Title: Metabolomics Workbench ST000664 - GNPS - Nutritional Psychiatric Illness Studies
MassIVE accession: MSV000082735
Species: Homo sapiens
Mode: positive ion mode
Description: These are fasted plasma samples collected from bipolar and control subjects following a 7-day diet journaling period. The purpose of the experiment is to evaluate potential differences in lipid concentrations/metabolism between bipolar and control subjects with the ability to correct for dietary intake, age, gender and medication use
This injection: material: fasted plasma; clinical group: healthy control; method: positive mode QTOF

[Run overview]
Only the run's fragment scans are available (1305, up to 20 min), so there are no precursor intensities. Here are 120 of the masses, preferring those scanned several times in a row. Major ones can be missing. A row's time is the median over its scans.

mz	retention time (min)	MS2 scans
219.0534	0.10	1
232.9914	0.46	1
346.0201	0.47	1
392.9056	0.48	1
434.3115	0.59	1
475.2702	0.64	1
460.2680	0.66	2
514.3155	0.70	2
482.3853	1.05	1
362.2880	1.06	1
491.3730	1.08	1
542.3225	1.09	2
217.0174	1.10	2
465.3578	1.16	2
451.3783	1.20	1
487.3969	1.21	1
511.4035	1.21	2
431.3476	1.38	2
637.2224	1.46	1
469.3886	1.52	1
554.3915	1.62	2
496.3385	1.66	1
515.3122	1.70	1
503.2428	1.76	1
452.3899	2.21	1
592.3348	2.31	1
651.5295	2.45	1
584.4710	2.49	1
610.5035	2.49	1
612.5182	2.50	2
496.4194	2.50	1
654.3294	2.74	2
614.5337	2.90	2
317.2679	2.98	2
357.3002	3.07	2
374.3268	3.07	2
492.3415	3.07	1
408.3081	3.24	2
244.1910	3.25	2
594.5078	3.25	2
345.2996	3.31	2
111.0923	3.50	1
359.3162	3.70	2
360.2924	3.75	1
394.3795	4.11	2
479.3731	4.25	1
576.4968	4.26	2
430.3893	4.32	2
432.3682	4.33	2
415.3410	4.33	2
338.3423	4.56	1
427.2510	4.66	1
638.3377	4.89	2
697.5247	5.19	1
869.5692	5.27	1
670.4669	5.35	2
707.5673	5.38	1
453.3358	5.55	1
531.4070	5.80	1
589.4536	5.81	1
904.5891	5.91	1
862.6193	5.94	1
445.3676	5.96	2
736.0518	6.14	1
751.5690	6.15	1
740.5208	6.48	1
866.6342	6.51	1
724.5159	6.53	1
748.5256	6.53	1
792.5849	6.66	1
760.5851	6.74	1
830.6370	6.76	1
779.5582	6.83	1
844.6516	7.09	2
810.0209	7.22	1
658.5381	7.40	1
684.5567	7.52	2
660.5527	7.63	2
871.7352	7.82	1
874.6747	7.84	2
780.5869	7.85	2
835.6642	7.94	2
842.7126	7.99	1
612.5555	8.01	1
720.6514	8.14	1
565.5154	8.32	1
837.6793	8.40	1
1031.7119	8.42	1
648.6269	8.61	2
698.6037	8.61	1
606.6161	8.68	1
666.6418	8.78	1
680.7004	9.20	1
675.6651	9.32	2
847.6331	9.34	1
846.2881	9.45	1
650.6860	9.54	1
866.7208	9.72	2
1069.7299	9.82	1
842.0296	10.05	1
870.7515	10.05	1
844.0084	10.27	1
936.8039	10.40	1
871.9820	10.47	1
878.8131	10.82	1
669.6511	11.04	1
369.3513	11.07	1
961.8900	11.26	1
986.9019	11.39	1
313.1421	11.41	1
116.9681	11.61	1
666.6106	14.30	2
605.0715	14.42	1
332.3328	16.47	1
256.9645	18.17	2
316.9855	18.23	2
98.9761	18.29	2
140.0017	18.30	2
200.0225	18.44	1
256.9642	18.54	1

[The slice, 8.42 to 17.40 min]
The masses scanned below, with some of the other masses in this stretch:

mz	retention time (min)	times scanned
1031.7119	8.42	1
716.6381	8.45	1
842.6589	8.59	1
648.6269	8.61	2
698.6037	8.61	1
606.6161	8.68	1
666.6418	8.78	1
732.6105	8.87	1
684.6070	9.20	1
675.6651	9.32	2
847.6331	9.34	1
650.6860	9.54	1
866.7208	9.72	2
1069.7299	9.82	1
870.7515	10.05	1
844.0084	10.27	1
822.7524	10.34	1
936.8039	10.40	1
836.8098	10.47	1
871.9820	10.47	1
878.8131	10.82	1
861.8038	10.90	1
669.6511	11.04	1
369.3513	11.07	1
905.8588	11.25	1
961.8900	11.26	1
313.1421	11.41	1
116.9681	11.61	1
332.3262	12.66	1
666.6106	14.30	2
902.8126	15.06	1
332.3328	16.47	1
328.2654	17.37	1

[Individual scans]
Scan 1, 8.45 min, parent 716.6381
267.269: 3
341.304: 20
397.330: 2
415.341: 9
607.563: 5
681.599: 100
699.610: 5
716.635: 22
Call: Ion formula C42H86NO7+; adduct and structure open. (p = 0.99). Class: Glycerolipids.
Annotated peaks: 341.304 C21H41O3+ | 415.341 C24H47O5+ | 607.563 C39H75O4+ | 681.599 C42H81O6+ (loss of H2O + NH3) | 699.610 C42H83O7+ (loss of NH3) | 716.635 C42H86NO7+ precursor

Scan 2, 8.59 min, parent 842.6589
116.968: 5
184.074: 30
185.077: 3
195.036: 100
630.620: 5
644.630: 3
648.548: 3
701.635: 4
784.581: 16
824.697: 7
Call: Tentatively the lipid PC 40:2 (C48H92NO8P, [M+H]+). A better scan would help confirm this. (p = 0.69).
Annotated peaks: 184.074 C5H15NO4P+ | 630.620 C42H80NO2+ | 784.581 C44H83NO8P+ (loss of C4H10)

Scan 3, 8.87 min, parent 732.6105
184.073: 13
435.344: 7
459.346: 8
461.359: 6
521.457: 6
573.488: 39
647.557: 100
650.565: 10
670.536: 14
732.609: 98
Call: Level 3: TG 42:4 | C45H78O6 | [M+NH4]+. Sum composition; the individual chains are not resolved.
Annotated peaks: 459.346 C29H47O4+ | 521.457 C33H61O4+ | 573.488 C37H65O4+ (loss of C8H17NO2) | 650.565 C44H74O3+• | 732.609 C45H82NO6+ precursor

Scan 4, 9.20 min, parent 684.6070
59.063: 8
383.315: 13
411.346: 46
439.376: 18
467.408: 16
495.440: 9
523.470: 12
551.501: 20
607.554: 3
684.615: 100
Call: Likely formula C41H78O6 ([M+NH4]+, ion C41H82NO6+). (p = 0.99). Class: Glycerolipids.
Annotated peaks: 383.315 C23H43O4+ | 411.346 C25H47O4+ | 439.376 C27H51O4+ | 467.408 C29H55O4+ | 495.440 C31H59O4+ (loss of C10H23NO2) | 523.470 C33H63O4+ (loss of C8H19NO2) | 551.501 C35H67O4+ (loss of C6H15NO2) | 684.615 C41H82NO6+ precursor

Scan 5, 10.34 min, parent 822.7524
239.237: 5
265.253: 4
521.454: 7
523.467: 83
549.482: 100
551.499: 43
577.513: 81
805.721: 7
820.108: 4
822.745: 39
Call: Best ion formula, uncertain: C51H100NO6+. The call may need more than this one scan. Some main peaks are unassigned, so the spectrum may be mixed.

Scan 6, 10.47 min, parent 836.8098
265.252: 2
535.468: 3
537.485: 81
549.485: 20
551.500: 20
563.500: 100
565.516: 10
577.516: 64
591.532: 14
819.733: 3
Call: Best ion formula, uncertain: C53H106NO5+. Some main peaks are unassigned, so the spectrum may be mixed.

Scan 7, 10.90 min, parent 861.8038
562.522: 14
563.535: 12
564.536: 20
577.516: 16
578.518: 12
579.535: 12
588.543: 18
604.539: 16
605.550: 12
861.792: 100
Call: Best ion formula, uncertain: C55H106NO5+. The selected precursor is its M+1 isotope peak. (p = 0.81)

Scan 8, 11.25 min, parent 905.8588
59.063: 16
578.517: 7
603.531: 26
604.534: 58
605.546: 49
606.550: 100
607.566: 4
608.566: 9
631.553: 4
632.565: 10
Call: Best ion formula, uncertain: C57H113N2O5+. Another ion of the same compound would help confirm this.

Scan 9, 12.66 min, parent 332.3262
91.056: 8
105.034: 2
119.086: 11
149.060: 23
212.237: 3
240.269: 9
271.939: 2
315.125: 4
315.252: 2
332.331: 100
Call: Fragments with one fitting formula: 119.086 C9H11+.

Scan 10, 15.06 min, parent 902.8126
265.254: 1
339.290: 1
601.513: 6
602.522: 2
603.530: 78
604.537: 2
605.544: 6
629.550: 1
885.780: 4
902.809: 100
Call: Best ion formula, uncertain: C55H109NNaO6+. Another ion of the same compound would help confirm this. (p = 0.85).
Annotated peaks: 603.530 C37H72NaO4+ | 902.809 C55H109NNaO6+ precursor

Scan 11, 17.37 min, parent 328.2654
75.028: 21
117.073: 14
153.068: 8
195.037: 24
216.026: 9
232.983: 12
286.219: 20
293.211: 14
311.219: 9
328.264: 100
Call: Mass differences fit C3H6 to 286.219.

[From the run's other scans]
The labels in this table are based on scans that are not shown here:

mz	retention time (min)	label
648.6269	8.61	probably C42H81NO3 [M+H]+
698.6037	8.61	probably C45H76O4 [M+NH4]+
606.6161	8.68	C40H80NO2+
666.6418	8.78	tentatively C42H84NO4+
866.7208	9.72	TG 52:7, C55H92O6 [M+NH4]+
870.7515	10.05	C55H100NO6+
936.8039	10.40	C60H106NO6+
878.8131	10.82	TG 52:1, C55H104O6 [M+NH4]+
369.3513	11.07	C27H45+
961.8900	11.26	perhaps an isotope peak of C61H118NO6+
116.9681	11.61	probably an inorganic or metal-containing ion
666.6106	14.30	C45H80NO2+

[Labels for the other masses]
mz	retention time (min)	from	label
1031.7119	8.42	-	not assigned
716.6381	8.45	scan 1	C42H86NO7+
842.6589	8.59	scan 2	tentatively PC 40:2, C48H92NO8P [M+H]+
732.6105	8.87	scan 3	TG 42:4, C45H78O6 [M+NH4]+
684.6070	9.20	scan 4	probably C41H78O6 [M+NH4]+
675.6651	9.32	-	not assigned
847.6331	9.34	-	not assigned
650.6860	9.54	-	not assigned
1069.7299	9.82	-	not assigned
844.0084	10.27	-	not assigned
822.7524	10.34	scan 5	tentatively C51H100NO6+ (the spectrum may be mixed)
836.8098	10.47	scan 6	tentatively C53H106NO5+ (the spectrum may be mixed)
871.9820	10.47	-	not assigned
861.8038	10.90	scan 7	perhaps an isotope peak of C55H106NO5+
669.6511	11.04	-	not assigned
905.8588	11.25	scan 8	tentatively C57H113N2O5+
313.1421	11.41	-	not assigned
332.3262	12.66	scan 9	not assigned
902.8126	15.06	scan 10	tentatively C55H109NNaO6+
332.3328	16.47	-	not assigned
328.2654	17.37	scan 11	not assigned